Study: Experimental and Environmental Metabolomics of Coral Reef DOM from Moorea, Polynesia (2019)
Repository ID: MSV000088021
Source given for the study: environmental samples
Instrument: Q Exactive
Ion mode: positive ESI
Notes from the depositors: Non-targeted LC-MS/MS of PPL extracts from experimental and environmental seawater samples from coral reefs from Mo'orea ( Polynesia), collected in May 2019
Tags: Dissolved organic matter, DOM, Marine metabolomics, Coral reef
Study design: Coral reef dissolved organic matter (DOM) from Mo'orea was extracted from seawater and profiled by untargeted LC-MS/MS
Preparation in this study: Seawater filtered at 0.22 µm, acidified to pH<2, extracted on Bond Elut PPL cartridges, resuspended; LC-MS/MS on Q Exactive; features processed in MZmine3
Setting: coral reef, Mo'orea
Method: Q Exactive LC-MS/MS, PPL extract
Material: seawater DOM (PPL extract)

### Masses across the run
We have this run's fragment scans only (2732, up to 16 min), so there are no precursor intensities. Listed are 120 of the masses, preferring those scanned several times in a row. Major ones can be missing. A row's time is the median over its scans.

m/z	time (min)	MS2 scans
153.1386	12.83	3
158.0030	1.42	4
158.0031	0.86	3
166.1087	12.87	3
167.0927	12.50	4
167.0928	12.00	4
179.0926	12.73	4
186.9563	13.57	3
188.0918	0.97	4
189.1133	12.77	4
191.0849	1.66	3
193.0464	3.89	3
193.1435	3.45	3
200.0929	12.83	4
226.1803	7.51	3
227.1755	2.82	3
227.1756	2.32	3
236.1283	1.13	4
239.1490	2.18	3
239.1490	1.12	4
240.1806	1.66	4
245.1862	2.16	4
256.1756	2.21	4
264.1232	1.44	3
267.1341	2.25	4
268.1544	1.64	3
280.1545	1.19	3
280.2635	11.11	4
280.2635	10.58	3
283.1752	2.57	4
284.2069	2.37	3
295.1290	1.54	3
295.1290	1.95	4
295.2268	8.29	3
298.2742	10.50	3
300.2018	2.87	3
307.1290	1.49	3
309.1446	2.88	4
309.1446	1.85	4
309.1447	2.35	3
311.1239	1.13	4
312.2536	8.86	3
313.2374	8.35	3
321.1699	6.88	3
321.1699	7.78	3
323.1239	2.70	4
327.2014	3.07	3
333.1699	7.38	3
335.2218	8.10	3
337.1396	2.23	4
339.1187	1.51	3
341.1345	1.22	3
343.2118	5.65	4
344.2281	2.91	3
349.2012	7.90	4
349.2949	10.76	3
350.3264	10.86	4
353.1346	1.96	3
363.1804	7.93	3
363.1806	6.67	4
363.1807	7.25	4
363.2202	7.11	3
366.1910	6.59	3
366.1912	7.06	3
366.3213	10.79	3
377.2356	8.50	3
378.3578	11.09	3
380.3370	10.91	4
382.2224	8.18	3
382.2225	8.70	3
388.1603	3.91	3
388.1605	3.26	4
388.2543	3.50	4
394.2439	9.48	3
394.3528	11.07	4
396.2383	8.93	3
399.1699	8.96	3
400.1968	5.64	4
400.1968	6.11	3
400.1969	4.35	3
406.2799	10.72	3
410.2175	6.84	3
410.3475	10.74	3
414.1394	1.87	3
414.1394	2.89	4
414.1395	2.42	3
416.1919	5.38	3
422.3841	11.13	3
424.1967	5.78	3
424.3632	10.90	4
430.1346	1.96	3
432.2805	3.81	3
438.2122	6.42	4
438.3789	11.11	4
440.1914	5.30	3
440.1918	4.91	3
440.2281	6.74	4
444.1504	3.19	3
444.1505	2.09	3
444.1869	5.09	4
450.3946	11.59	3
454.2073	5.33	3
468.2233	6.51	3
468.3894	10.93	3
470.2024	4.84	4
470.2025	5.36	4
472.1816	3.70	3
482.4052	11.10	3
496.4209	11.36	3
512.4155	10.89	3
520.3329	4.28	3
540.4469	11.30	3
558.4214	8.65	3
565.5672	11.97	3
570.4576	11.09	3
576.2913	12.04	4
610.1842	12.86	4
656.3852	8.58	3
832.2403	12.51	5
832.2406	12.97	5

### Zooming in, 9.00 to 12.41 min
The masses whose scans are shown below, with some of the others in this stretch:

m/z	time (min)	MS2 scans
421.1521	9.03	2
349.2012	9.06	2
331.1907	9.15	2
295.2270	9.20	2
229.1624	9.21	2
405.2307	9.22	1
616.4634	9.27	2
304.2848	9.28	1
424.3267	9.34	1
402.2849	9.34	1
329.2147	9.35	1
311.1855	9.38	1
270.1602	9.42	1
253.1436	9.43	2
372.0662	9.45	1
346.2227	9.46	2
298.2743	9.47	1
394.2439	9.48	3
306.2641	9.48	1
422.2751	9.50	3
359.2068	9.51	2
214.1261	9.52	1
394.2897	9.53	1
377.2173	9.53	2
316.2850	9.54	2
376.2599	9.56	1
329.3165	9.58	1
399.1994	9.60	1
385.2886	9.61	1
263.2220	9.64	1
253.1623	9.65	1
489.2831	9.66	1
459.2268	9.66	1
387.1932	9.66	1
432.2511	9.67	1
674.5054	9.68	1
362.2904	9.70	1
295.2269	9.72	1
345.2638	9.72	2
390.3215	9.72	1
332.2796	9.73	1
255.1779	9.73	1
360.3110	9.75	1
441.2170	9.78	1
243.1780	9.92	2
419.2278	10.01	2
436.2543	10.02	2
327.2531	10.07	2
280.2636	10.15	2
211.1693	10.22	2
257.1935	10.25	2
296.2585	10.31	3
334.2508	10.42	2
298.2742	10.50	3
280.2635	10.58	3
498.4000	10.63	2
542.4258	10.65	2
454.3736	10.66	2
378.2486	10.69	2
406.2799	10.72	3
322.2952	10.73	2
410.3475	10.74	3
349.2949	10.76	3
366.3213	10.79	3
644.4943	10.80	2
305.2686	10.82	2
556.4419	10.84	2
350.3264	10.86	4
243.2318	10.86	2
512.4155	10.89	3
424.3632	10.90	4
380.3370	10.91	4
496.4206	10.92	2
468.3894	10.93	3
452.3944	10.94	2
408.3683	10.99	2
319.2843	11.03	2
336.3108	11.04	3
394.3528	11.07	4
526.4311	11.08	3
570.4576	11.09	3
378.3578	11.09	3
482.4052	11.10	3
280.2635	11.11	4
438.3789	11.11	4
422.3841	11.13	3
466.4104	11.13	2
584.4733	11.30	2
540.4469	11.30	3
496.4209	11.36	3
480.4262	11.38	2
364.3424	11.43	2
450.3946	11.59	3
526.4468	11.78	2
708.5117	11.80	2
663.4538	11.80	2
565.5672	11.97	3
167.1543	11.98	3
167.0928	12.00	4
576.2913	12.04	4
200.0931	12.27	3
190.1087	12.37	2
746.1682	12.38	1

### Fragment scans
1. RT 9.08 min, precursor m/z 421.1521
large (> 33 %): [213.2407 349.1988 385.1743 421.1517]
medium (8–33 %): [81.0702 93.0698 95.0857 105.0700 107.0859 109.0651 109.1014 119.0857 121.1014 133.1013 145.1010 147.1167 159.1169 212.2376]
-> Ion formula probably C18H32Cl2NaO5+.
Fragment ions:
- 421.1517 C18H32Cl2NaO5+ precursor
- 385.1743 C18H31ClNaO5+ (HCl lost)
- 159.1169 C12H15+
- 147.1167 C11H15+
- 145.1010 C11H13+
- 133.1013 C10H13+
- 121.1014 C9H13+
- 119.0857 C9H11+
- 109.1014 C8H13+
- 109.0651 C7H9O+
- 107.0859 C8H11+
- 105.0700 C8H9+
- 95.0857 C7H11+
- 93.0698 C7H9+
- 81.0702 C6H9+

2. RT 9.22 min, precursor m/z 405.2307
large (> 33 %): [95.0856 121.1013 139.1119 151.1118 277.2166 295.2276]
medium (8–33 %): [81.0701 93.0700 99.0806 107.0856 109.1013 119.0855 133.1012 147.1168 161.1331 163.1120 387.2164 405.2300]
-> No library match. Ranked ion formulas (unconfirmed): C20H37O6S+ 0.53. The first would be C20H36O6S as [M+H]+. If C20H37O6S+: assigned ions: 295.2276 C18H31O3+, 277.2166 C18H29O2+, 163.1120 C11H15O+, 161.1331 C12H17+, 151.1118 C10H15O+, 147.1168 C11H15+, 139.1119 C9H15O+, 133.1012 C10H13+, 121.1013 C9H13+, 119.0855 C9H11+, 109.1013 C8H13+, 107.0856 C8H11+, 99.0806 C6H11O+, 95.0856 C7H11+, 93.0700 C7H9+, 81.0701 C6H9+.

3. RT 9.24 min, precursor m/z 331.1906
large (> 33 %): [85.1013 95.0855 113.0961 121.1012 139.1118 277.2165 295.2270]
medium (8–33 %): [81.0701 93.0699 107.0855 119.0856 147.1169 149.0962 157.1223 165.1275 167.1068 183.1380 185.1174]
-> Ion formula C20H27O4+; adduct and structure open.
Fragment ions:
- 185.1174 C10H17O3+ (C10H10O lost)
- 183.1380 C11H19O2+ (C9H8O2 lost)
- 167.1068 C10H15O2+ (C10H12O2 lost)
- 165.1275 C11H17O+ (C9H10O3 lost)
- 157.1223 C9H17O2+ (C11H10O2 lost)
- 149.0962 C10H13O+ (C10H14O3 lost)
- 147.1169 C11H15+ (C9H12O4 lost)
- 139.1118 C9H15O+ (C11H12O3 lost)
- 121.1012 C9H13+
- 119.0856 C9H11+
- 113.0961 C7H13O+
- 107.0855 C8H11+
- 95.0855 C7H11+
- 93.0699 C7H9+
- 85.1013 C6H13+
- 81.0701 C6H9+

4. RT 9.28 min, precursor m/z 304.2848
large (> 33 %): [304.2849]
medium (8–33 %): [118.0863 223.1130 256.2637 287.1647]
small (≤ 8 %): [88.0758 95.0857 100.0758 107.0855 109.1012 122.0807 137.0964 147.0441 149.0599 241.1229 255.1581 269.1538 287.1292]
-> Ion formula probably C17H38NO3+.

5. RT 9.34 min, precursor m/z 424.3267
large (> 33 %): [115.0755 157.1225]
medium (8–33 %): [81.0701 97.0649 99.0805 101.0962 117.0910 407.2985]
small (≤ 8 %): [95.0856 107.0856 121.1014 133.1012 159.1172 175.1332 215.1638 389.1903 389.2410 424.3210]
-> [M+NH4]+ of C21H42O7; a weak lead is C=CCOCC(C)OCC(C)OCC(C)OCC(C)OCC(C)OCC(C)O or something close to it. Likely class: Organooxygen compounds.
Candidates for C21H42O7 [M+NH4]+, with the chance of each:
- C=CCOCC(C)OCC(C)OCC(C)OCC(C)OCC(C)OCC(C)O, p=0.41
- something else, p=0.59
Fragment ions:
- 215.1638 C12H23O3+
- 175.1332 C9H19O3+
- 157.1225 C9H17O2+
- 133.1012 C10H13+
- 121.1014 C9H13+
- 117.0910 C6H13O2+
- 115.0755 C6H11O2+
- 107.0856 C8H11+
- 101.0962 C6H13O+
- 99.0805 C6H11O+
- 97.0649 C6H9O+
- 95.0856 C7H11+
- 81.0701 C6H9+

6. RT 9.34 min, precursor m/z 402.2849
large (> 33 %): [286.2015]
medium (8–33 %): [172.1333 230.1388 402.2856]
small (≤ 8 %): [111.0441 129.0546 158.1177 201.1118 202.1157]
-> [M+H]+ of C21H39NO6; best candidate, uncertain: butyl 3-[bis(3-butoxy-3-oxopropyl)amino]propanoate, CCCCOC(=O)CCN(CCC(=O)OCCCC)CCC(=O)OCCCC.
Candidates for C21H39NO6 [M+H]+, with the chance of each:
- butyl 3-[bis(3-butoxy-3-oxopropyl)amino]propanoate, CCCCOC(=O)CCN(CCC(=O)OCCCC)CCC(=O)OCCCC, p=0.52
- CC(C)COC(=O)CCN(CCC(=O)OCC(C)C)CCC(=O)OCC(C)C, p=0.09
- something else, p=0.39
Fragment ions:
- 402.2856 C21H40NO6+ precursor
- 286.2015 C15H28NO4+ (C6H12O2 lost)
- 230.1388 C11H20NO4+ (C10H20O2 lost)
- 172.1333 C9H18NO2+

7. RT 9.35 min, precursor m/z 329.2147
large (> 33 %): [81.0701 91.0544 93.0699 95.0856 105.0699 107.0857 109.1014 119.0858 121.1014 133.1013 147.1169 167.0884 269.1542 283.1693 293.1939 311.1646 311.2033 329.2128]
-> Ion formula probably C18H33O3S+. This spectrum alone may not be enough to confirm it.
Fragment ions:
- 329.2128 C18H33O3S+ precursor
- 311.2033 C18H31O2S+ (H2O lost)
- 293.1939 C18H29OS+ (2 H2O lost)
- 167.0884 C10H15S+ (C8H18O3 lost)
- 147.1169 C11H15+
- 133.1013 C10H13+
- 121.1014 C9H13+
- 119.0858 C9H11+
- 109.1014 C8H13+
- 107.0857 C8H11+
- 105.0699 C8H9+
- 95.0856 C7H11+
- 93.0699 C7H9+
- 91.0544 C7H7+
- 81.0701 C6H9+

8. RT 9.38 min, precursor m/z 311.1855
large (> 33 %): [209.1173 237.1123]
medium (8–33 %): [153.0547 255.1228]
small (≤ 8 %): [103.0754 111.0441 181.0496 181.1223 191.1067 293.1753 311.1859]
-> C17H27O5+; most likely C17H26O5 as [M+H]+. No structure assigned.
Fragment ions:
- 311.1859 C17H27O5+ precursor
- 293.1753 C17H25O4+ (H2O lost)
- 255.1228 C13H19O5+ (C4H8 lost)
- 237.1123 C13H17O4+ (C4H10O lost)
- 209.1173 C12H17O3+ (C5H10O2 lost)
- 191.1067 C12H15O2+ (C5H12O3 lost)
- 181.0496 C9H9O4+ (C8H18O lost)
- 153.0547 C8H9O3+ (C9H18O2 lost)
- 111.0441 C6H7O2+
- 103.0754 C5H11O2+

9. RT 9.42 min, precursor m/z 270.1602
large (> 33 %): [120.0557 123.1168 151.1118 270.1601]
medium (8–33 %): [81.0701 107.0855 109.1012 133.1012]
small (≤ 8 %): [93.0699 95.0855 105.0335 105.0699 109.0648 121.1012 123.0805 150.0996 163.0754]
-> C16H20N3O+; most likely C16H19N3O as [M+H]+. No structure assigned.
Fragment ions:
- 270.1601 C16H20N3O+ precursor
- 151.1118 C10H15O+ (C6H5N3 lost)
- 133.1012 C10H13+ (C6H7N3O lost)
- 123.1168 C9H15+ (C7H5N3O lost)
- 123.0805 C8H11O+ (C8H9N3 lost)
- 121.1012 C9H13+ (C7H7N3O lost)
- 120.0557 C6H6N3+ (C10H14O lost)
- 109.1012 C8H13+ (C8H7N3O lost)
- 107.0855 C8H11+ (C8H9N3O lost)
- 105.0699 C8H9+ (C8H11N3O lost)
- 95.0855 C7H11+ (C9H9N3O lost)
- 81.0701 C6H9+ (C10H11N3O lost)

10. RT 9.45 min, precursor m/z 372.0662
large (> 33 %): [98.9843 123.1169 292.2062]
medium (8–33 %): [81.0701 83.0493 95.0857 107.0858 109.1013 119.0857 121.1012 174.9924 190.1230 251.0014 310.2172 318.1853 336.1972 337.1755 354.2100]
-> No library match. No confident formula. Fragments with one fitting formula: 123.1169 C9H15+, 121.1012 C9H13+, 119.0857 C9H11+, 109.1013 C8H13+, 107.0858 C8H11+, 95.0857 C7H11+, 83.0493 C5H7O+, 81.0701 C6H9+.

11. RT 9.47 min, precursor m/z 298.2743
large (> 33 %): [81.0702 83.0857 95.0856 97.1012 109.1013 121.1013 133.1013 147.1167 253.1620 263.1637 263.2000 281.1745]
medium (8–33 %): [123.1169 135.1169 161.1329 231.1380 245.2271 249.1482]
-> Ion formula C18H36NO2+; adduct and structure open.
Fragment ions:
- 245.2271 C18H29+ (2 H2O + NH3 lost)
- 161.1329 C12H17+
- 147.1167 C11H15+
- 135.1169 C10H15+
- 133.1013 C10H13+
- 123.1169 C9H15+ (C9H21NO2 lost)
- 121.1013 C9H13+
- 109.1013 C8H13+ (C10H23NO2 lost)
- 97.1012 C7H13+
- 95.0856 C7H11+
- 83.0857 C6H11+
- 81.0702 C6H9+

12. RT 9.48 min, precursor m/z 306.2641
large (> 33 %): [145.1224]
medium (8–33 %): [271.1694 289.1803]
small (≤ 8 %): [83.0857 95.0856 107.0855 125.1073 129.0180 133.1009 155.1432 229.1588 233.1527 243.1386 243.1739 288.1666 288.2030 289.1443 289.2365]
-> Ion formula probably C16H36NO4+.
Fragment ions:
- 289.2365 C16H33O4+ (NH3 lost)
- 155.1432 C10H19O+
- 145.1224 C8H17O2+ (C8H19NO2 lost)
- 107.0855 C8H11+
- 95.0856 C7H11+

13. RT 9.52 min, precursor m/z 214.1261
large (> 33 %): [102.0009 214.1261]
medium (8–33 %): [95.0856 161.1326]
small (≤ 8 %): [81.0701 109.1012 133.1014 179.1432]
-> Likely Octhilinone, CCCCCCCCn1sccc1=O (C11H19NOS, [M+H]+).
Candidates for C11H19NOS [M+H]+, with the chance of each:
- Octhilinone, CCCCCCCCn1sccc1=O, p=0.90
- something else, p=0.10
Fragment ions:
- 214.1261 C11H20NOS+ precursor
- 102.0009 C3H4NOS+ (C8H16 lost)
- 95.0856 C7H11+ (C4H9NOS lost)
- 81.0701 C6H9+ (C5H11NOS lost)

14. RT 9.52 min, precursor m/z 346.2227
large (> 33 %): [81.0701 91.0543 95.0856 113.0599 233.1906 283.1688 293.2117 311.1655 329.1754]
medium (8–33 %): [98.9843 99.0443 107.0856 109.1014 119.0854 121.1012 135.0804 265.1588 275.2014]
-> Ion formula C17H32NO6+; adduct and structure open. This scan alone may not settle the call.
Fragment ions:
- 233.1906 C16H25O+
- 135.0804 C9H11O+
- 121.1012 C9H13+
- 119.0854 C9H11+
- 113.0599 C6H9O2+
- 109.1014 C8H13+
- 107.0856 C8H11+
- 99.0443 C5H7O2+
- 95.0856 C7H11+
- 91.0543 C7H7+
- 81.0701 C6H9+

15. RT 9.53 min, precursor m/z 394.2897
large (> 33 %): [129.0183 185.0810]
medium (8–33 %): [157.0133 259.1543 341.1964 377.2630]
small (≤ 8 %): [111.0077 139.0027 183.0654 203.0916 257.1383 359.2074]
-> Ion formula probably C21H37N4O3+. The selected precursor is its M+1 isotope peak.

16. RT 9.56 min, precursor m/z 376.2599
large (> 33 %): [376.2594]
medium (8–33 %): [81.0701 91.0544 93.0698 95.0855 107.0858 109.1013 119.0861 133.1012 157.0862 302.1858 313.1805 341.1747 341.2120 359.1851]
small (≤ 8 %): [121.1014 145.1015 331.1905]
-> Ion formula probably C21H34N3O3+. This scan alone may not settle the call.
Fragment ions:
- 376.2594 C21H34N3O3+ precursor
- 302.1858 C17H24N3O2+ (C4H10O lost)
- 157.0862 C8H13O3+
- 145.1015 C11H13+
- 133.1012 C10H13+
- 121.1014 C9H13+
- 119.0861 C9H11+
- 109.1013 C8H13+
- 107.0858 C8H11+
- 95.0855 C7H11+
- 93.0698 C7H9+
- 91.0544 C7H7+
- 81.0701 C6H9+

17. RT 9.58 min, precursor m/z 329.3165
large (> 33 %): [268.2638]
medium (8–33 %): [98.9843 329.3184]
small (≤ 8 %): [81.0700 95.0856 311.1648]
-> [M+H]+ of C19H40N2O2; a weak lead is N,N-dimethyl-3-(tetradecanoylamino)propan-1-amine oxide, CCCCCCCCCCCCCC(=O)NCCC[N+](C)(C)[O-] or something close to it. Likely class: Fatty Acyls.
Fragment ions:
- 329.3184 C19H41N2O2+ precursor
- 268.2638 C17H34NO+ (C2H7NO lost)

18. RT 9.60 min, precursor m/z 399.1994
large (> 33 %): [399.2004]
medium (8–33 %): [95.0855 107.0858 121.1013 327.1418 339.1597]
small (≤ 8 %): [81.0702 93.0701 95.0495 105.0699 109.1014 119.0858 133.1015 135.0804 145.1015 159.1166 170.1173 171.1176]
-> C18H32NaO8+; most likely C18H32O8 as [M+Na]+. No structure assigned.
Fragment ions:
- 399.2004 C18H32NaO8+ precursor
- 327.1418 C14H24NaO7+ (C4H8O lost)
- 171.1176 C13H15+
- 159.1166 C12H15+
- 145.1015 C11H13+
- 135.0804 C9H11O+
- 133.1015 C10H13+
- 121.1013 C9H13+
- 119.0858 C9H11+
- 109.1014 C8H13+
- 107.0858 C8H11+
- 105.0699 C8H9+
- 95.0855 C7H11+
- 95.0495 C6H7O+
- 93.0701 C7H9+
- 81.0702 C6H9+

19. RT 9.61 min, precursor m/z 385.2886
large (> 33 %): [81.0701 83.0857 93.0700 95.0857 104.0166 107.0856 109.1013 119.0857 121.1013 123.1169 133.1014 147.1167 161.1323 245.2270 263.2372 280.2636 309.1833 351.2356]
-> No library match. Ranked ion formulas (unconfirmed): C21H41N2O2S+ 0.22. Fragments with one fitting formula: 161.1323 C12H17+, 147.1167 C11H15+, 133.1014 C10H13+, 123.1169 C9H15+, 121.1013 C9H13+, 119.0857 C9H11+, 109.1013 C8H13+, 107.0856 C8H11+, 95.0857 C7H11+, 93.0700 C7H9+, 83.0857 C6H11+, 81.0701 C6H9+.

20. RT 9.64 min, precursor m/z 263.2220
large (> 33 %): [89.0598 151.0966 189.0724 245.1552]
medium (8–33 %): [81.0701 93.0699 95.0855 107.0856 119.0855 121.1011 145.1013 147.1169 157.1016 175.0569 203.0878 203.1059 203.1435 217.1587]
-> C14H31O4+; most likely C14H30O4 as [M+H]+. No structure assigned.

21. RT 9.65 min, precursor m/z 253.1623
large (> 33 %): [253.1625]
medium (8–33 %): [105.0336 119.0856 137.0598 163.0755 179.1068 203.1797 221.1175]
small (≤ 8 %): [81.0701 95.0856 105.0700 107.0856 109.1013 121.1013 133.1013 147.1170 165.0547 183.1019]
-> Ion formula probably C15H25OS+. This scan alone may not settle the call.
Fragment ions:
- 253.1625 C15H25OS+ precursor
- 203.1797 C15H23+ (H2OS lost)
- 147.1170 C11H15+ (C4H10OS lost)
- 133.1013 C10H13+ (C5H12OS lost)
- 121.1013 C9H13+ (C6H12OS lost)
- 119.0856 C9H11+ (C6H14OS lost)
- 109.1013 C8H13+ (C7H12OS lost)
- 107.0856 C8H11+ (C7H14OS lost)
- 105.0700 C8H9+ (C7H16OS lost)
- 105.0336 C7H5O+
- 95.0856 C7H11+ (C8H14OS lost)
- 81.0701 C6H9+ (C9H16OS lost)

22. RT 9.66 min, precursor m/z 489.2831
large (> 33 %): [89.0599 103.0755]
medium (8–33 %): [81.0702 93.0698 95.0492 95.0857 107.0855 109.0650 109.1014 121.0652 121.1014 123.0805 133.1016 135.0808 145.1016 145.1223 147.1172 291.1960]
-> C26H42NaO7+; most likely C26H42O7 as [M+Na]+. No structure assigned. Another ion of the same compound would help confirm this.
Fragment ions:
- 291.1960 C18H27O3+ (C8H15NaO4 lost)
- 147.1172 C11H15+
- 145.1223 C8H17O2+
- 145.1016 C11H13+
- 135.0808 C9H11O+
- 133.1016 C10H13+
- 123.0805 C8H11O+
- 121.1014 C9H13+
- 121.0652 C8H9O+
- 109.1014 C8H13+
- 109.0650 C7H9O+
- 107.0855 C8H11+
- 103.0755 C5H11O2+
- 95.0857 C7H11+
- 95.0492 C6H7O+
- 93.0698 C7H9+
- 81.0702 C6H9+

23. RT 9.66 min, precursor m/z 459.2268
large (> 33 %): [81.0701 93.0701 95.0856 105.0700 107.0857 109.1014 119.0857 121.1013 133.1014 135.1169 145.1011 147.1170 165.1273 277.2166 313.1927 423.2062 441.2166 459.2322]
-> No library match. Ranked ion formulas (unconfirmed): C19H41O8P2+ 0.62; C28H31N2O4+ 0.26; C24H37NaO5P+ 0.08. The first would be C19H40O8P2 as [M+H]+. If C19H41O8P2+: peaks explained: 441.2166 C19H39O7P2+, 423.2062 C19H37O6P2+, 313.1927 C17H30O3P+, 277.2166 C18H29O2+, 165.1273 C11H17O+, 147.1170 C11H15+, 145.1011 C11H13+, 135.1169 C10H15+, 133.1014 C10H13+, 121.1013 C9H13+, 119.0857 C9H11+, 109.1014 C8H13+, 107.0857 C8H11+, 105.0700 C8H9+, 95.0856 C7H11+, 93.0701 C7H9+, 81.0701 C6H9+. Neutral losses: H2O to 441.2166, 2 H2O to 423.2062.

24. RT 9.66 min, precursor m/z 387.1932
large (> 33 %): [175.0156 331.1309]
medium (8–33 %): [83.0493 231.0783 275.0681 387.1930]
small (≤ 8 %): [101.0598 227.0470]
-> Ion formula probably C21H27N2O5+. This scan alone may not settle the call.

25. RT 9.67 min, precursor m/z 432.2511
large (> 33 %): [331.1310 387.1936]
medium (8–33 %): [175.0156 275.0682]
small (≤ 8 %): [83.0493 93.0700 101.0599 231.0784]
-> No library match. Ranked ion formulas (unconfirmed): C21H39NO6P+ 0.36. Neutral losses: C2H7N to 387.1936. Fragments with one fitting formula: 93.0700 C7H9+, 83.0493 C5H7O+.

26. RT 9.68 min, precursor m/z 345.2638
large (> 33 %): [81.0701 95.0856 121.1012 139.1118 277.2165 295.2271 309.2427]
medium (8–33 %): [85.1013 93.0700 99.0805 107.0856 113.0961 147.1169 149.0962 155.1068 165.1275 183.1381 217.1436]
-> Tentatively the lipid FA 18:1;O3 methyl ester (C19H36O5, [M+H]+).
Fragment ions:
- 309.2427 C19H33O3+ (2 H2O lost)
- 295.2271 C18H31O3+
- 277.2165 C18H29O2+
- 217.1436 C11H21O4+ (C8H16O lost)
- 183.1381 C11H19O2+ (C8H18O3 lost)
- 165.1275 C11H17O+
- 155.1068 C9H15O2+ (C10H22O3 lost)
- 149.0962 C10H13O+
- 147.1169 C11H15+
- 139.1118 C9H15O+
- 121.1012 C9H13+
- 113.0961 C7H13O+
- 107.0856 C8H11+
- 99.0805 C6H11O+
- 95.0856 C7H11+
- 93.0700 C7H9+
- 85.1013 C6H13+
- 81.0701 C6H9+

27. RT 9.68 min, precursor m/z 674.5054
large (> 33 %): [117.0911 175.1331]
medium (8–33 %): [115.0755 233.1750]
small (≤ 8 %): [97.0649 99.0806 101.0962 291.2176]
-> Likely PPG (11), CC(O)COC(C)COC(C)COC(C)COC(C)COC(C)COC(C)COC(C)COC(C)COC(C)COC(C)CO (C33H68O12, [M+NH4]+). Likely class: Organooxygen compounds.
Candidates for C33H68O12 [M+NH4]+, with the chance of each:
- PPG (11), CC(O)COC(C)COC(C)COC(C)COC(C)COC(C)COC(C)COC(C)COC(C)COC(C)COC(C)CO, p=0.71
- something else, p=0.29
Fragment ions:
- 233.1750 C12H25O4+
- 175.1331 C9H19O3+
- 117.0911 C6H13O2+
- 115.0755 C6H11O2+
- 101.0962 C6H13O+
- 99.0806 C6H11O+

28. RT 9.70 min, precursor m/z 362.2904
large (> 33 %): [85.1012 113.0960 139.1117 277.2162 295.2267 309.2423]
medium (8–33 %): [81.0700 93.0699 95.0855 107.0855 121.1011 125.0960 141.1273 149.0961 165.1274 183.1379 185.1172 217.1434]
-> Appears at about the same time as scan 26, and together they fit one molecule, C19H36O5, as [M+H]+ there and [M+NH4]+ here. Tentatively the lipid FA 18:1;O3 methyl ester (C19H36O5, [M+NH4]+).
Fragment ions:
- 309.2423 C19H33O3+ (2 H2O + NH3 lost)
- 295.2267 C18H31O3+
- 277.2162 C18H29O2+
- 217.1434 C11H21O4+ (C8H19NO lost)
- 185.1172 C10H17O3+
- 183.1379 C11H19O2+
- 165.1274 C11H17O+
- 149.0961 C10H13O+
- 141.1273 C9H17O+
- 139.1117 C9H15O+
- 125.0960 C8H13O+
- 121.1011 C9H13+
- 113.0960 C7H13O+
- 107.0855 C8H11+
- 95.0855 C7H11+
- 93.0699 C7H9+
- 85.1012 C6H13+
- 81.0700 C6H9+

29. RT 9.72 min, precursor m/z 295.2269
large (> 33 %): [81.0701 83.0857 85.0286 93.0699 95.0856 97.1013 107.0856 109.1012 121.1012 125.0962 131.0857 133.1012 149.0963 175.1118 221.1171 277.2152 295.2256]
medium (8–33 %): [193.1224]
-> Ion formula C18H31O3+; adduct and structure open. This scan alone may not settle the call.
Fragment ions:
- 295.2256 C18H31O3+ precursor
- 193.1224 C12H17O2+ (C6H14O lost)
- 149.0963 C10H13O+ (C8H18O2 lost)
- 133.1012 C10H13+ (C8H18O3 lost)
- 131.0857 C10H11+
- 125.0962 C8H13O+ (C10H18O2 lost)
- 121.1012 C9H13+ (C9H18O3 lost)
- 109.1012 C8H13+ (C10H18O3 lost)
- 107.0856 C8H11+ (C10H20O3 lost)
- 97.1013 C7H13+ (C11H18O3 lost)
- 95.0856 C7H11+
- 93.0699 C7H9+
- 85.0286 C4H5O2+
- 83.0857 C6H11+
- 81.0701 C6H9+

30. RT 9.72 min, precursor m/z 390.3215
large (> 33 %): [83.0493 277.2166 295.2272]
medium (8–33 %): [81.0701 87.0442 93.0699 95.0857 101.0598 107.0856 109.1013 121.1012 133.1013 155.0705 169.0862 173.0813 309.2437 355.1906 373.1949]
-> C21H44NO5+; most likely C21H40O5 as [M+NH4]+. No structure assigned.
Fragment ions:
- 309.2437 C19H33O3+
- 295.2272 C18H31O3+
- 277.2166 C18H29O2+
- 173.0813 C8H13O4+
- 169.0862 C9H13O3+
- 155.0705 C8H11O3+
- 133.1013 C10H13+
- 121.1012 C9H13+
- 109.1013 C8H13+
- 107.0856 C8H11+
- 101.0598 C5H9O2+
- 95.0857 C7H11+
- 93.0699 C7H9+
- 87.0442 C4H7O2+
- 83.0493 C5H7O+
- 81.0701 C6H9+

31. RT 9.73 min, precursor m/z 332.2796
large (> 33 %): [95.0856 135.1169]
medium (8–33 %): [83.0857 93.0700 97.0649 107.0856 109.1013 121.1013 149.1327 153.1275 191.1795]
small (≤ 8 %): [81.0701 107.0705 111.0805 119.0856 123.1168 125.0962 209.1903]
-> C18H38NO4+; most likely C18H34O4 as [M+NH4]+. No structure assigned.
Candidates for C18H34O4 [M+NH4]+, with the chance of each:
- CC(C)CC(C)(C#CC(C)(CC(C)C)OCCO)OCCO, p=0.29
- something else, p=0.71
Fragment ions:
- 153.1275 C10H17O+
- 149.1327 C11H17+
- 135.1169 C10H15+
- 125.0962 C8H13O+
- 121.1013 C9H13+
- 119.0856 C9H11+
- 109.1013 C8H13+
- 107.0856 C8H11+
- 97.0649 C6H9O+
- 95.0856 C7H11+
- 93.0700 C7H9+
- 83.0857 C6H11+

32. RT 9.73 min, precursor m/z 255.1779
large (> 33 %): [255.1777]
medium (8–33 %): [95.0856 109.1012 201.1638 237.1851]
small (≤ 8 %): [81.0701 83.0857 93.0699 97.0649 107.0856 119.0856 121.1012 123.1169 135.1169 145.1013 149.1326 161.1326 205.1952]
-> Ion formula probably C15H27OS+. This scan alone may not settle the call.
Fragment ions:
- 255.1777 C15H27OS+ precursor
- 205.1952 C15H25+ (H2OS lost)
- 201.1638 C15H21+
- 161.1326 C12H17+
- 149.1326 C11H17+ (C4H10OS lost)
- 135.1169 C10H15+ (C5H12OS lost)
- 123.1169 C9H15+ (C6H12OS lost)
- 121.1012 C9H13+ (C6H14OS lost)
- 119.0856 C9H11+
- 109.1012 C8H13+ (C7H14OS lost)
- 107.0856 C8H11+ (C7H16OS lost)
- 97.0649 C6H9O+ (C9H18S lost)
- 95.0856 C7H11+ (C8H16OS lost)
- 93.0699 C7H9+ (C8H18OS lost)
- 83.0857 C6H11+ (C9H16OS lost)
- 81.0701 C6H9+ (C9H18OS lost)

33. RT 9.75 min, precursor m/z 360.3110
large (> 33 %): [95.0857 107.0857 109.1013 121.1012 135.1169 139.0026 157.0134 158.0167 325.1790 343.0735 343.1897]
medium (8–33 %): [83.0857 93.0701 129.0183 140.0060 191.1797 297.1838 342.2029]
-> C20H42NO4+; most likely C20H38O4 as [M+NH4]+. No structure assigned. This scan alone may not settle the call.
Fragment ions:
- 191.1797 C14H23+
- 135.1169 C10H15+
- 121.1012 C9H13+
- 109.1013 C8H13+
- 107.0857 C8H11+
- 95.0857 C7H11+
- 93.0701 C7H9+
- 83.0857 C6H11+

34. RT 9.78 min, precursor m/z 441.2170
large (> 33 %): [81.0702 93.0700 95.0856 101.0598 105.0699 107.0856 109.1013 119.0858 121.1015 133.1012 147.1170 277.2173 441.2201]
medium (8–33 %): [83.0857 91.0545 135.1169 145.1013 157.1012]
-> Ion formula probably C28H29N2O3+. Another ion of the same compound would help confirm this.
Fragment ions:
- 441.2201 C28H29N2O3+ precursor
- 157.1012 C12H13+
- 147.1170 C11H15+
- 145.1013 C11H13+
- 135.1169 C10H15+
- 133.1012 C10H13+
- 121.1015 C9H13+
- 119.0858 C9H11+
- 109.1013 C8H13+
- 107.0856 C8H11+
- 105.0699 C8H9+
- 101.0598 C5H9O2+
- 95.0856 C7H11+
- 93.0700 C7H9+
- 91.0545 C7H7+
- 83.0857 C6H11+
- 81.0702 C6H9+

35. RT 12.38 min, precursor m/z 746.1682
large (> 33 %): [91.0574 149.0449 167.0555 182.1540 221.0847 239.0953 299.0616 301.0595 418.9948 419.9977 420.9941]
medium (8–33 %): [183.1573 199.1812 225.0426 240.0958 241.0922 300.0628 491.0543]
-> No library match. No confident formula. Fragments with one fitting formula: 149.0449 C5H9O5+.

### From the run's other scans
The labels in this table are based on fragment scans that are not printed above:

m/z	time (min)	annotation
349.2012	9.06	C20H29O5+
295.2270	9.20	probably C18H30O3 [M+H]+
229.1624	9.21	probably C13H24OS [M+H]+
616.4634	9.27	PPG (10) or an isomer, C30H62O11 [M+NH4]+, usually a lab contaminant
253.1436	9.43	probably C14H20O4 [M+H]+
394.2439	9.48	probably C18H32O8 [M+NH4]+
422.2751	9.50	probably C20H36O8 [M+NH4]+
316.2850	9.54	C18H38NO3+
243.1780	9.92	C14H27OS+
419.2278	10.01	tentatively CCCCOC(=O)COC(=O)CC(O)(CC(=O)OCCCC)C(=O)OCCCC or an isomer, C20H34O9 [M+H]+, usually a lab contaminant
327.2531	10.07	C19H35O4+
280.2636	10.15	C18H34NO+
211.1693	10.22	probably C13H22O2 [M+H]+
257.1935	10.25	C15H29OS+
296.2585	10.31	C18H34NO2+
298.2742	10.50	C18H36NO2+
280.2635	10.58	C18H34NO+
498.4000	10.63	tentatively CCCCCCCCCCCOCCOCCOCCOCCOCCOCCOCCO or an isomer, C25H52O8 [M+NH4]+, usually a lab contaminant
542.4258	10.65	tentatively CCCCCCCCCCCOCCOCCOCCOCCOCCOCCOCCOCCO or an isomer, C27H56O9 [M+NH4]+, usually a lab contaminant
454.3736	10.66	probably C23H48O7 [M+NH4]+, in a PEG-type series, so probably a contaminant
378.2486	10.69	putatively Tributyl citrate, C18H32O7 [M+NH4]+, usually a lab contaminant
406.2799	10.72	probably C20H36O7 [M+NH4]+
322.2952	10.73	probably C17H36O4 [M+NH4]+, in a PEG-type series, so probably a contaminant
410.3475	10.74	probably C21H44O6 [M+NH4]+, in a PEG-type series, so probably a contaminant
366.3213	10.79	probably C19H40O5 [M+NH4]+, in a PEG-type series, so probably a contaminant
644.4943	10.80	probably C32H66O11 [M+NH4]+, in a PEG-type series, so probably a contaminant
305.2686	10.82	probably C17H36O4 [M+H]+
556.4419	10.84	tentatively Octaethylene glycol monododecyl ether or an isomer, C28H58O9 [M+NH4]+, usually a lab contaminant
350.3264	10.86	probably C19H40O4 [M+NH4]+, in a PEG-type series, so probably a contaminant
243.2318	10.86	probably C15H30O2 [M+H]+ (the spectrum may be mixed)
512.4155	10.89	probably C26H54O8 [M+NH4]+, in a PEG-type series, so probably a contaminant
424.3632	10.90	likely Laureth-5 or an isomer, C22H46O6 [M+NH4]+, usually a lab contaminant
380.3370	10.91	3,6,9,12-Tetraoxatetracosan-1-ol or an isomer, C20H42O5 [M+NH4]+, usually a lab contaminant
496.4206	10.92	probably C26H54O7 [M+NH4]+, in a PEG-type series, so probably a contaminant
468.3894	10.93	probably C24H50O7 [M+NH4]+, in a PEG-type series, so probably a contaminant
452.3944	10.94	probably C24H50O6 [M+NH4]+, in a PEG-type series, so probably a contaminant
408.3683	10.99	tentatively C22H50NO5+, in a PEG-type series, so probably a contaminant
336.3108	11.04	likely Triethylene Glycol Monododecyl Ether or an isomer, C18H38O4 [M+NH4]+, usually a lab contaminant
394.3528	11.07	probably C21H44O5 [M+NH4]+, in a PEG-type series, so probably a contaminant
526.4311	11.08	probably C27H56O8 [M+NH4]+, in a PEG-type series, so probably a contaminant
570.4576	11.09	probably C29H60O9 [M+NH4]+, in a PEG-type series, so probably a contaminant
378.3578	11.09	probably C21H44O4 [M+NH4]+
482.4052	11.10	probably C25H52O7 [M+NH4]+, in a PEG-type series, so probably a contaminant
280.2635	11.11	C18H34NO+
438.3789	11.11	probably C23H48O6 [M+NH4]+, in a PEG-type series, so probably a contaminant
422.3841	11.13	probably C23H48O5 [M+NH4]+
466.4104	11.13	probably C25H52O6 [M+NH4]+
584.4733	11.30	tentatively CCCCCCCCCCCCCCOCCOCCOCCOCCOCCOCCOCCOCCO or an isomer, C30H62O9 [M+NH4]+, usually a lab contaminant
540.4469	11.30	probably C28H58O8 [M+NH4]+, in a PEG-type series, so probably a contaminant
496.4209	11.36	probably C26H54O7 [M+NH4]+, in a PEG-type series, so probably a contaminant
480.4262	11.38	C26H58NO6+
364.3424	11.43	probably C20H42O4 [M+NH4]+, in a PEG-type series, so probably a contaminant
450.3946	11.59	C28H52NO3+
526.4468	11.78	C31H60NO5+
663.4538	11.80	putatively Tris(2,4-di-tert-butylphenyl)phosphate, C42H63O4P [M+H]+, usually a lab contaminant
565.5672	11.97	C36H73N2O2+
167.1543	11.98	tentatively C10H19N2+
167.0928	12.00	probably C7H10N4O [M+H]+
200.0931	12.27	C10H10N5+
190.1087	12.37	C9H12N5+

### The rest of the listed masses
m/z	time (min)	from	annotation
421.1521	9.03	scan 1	tentatively C18H32Cl2NaO5+
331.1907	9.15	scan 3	C20H27O4+
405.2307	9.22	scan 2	no label
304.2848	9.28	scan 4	tentatively C17H38NO3+
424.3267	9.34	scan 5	tentatively C=CCOCC(C)OCC(C)OCC(C)OCC(C)OCC(C)OCC(C)O or an isomer, C21H42O7 [M+NH4]+, usually a lab contaminant
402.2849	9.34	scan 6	tentatively butyl 3-[bis(3-butoxy-3-oxopropyl)amino]propanoate, C21H39NO6 [M+H]+, usually a lab contaminant
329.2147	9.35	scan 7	tentatively C18H33O3S+
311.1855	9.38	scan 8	probably C17H26O5 [M+H]+
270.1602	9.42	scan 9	probably C16H19N3O [M+H]+
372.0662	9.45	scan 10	no label
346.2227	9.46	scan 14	probably C17H32NO6+
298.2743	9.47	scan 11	C18H36NO2+
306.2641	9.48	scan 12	tentatively C16H36NO4+
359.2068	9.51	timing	probably [M+H-H2O]+ of the molecule that gives 394.2439 (C18H32O8)
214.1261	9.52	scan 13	likely Octhilinone, C11H19NOS [M+H]+, usually a lab contaminant
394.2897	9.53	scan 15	perhaps an isotope peak of C21H37N4O3+
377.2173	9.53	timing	probably [M+H]+ of the molecule that gives 399.1994 (C18H32O8)
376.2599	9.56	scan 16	tentatively C21H34N3O3+
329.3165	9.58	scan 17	tentatively N,N-dimethyl-3-(tetradecanoylamino)propan-1-amine oxide or an isomer, C19H40N2O2 [M+H]+, usually a lab contaminant
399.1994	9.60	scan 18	probably C18H32O8 [M+Na]+
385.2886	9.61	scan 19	no label
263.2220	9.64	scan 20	probably C14H30O4 [M+H]+
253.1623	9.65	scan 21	tentatively C15H25OS+
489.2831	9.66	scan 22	probably C26H42O7 [M+Na]+
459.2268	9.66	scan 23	no label
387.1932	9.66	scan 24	tentatively C21H27N2O5+
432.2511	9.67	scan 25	no label
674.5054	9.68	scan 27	likely PPG (11), C33H68O12 [M+NH4]+, usually a lab contaminant
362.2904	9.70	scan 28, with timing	probably [M+NH4]+ of the molecule that gives 345.2638 (tentatively FA 18:1;O3 methyl ester)
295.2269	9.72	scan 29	probably C18H31O3+
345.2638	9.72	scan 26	tentatively FA 18:1;O3 methyl ester, C19H36O5 [M+H]+
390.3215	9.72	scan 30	probably C21H40O5 [M+NH4]+
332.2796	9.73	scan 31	probably C18H34O4 [M+NH4]+, in a PEG-type series, so probably a contaminant
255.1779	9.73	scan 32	tentatively C15H27OS+
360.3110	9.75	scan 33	probably C20H38O4 [M+NH4]+
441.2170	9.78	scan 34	tentatively C28H29N2O3+
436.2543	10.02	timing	probably [M+NH4]+ of the molecule that gives 419.2278 (C20H34O9), usually a lab contaminant
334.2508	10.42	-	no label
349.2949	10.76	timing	probably [M+H]+ of the molecule that gives 366.3213 (C19H40O5), in a PEG-type series, so probably a contaminant
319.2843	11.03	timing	probably [M+H]+ of the molecule that gives 336.3108 (likely Triethylene Glycol Monododecyl Ether or an isomer), usually a lab contaminant
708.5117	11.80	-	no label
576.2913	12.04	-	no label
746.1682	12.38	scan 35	no label

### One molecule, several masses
- At 9.48 min, 2 masses probably come from one molecule, C18H32O8: 394.2439 [M+NH4]+ and 359.2068 [M+H-H2O]+.
- At 9.60 min, 2 masses probably come from one molecule, C18H32O8: 399.1994 [M+Na]+ and 377.2173 [M+H]+.
- At 9.72 min, 2 masses probably come from one molecule, tentatively FA 18:1;O3 methyl ester (C19H36O5): 345.2638 [M+H]+ and 362.2904 [M+NH4]+.
- At 10.01 min, 2 masses probably come from one molecule, tentatively CCCCOC(=O)COC(=O)CC(O)(CC(=O)OCCCC)C(=O)OCCCC or an isomer (C20H34O9), usually a lab contaminant: 419.2278 [M+H]+ and 436.2543 [M+NH4]+.
- At 10.79 min, 2 masses probably come from one molecule, C19H40O5, in a PEG-type series, so probably a contaminant: 366.3213 [M+NH4]+ and 349.2949 [M+H]+.
- At 11.04 min, 2 masses probably come from one molecule, likely Triethylene Glycol Monododecyl Ether or an isomer (C18H38O4), usually a lab contaminant: 336.3108 [M+NH4]+ and 319.2843 [M+H]+.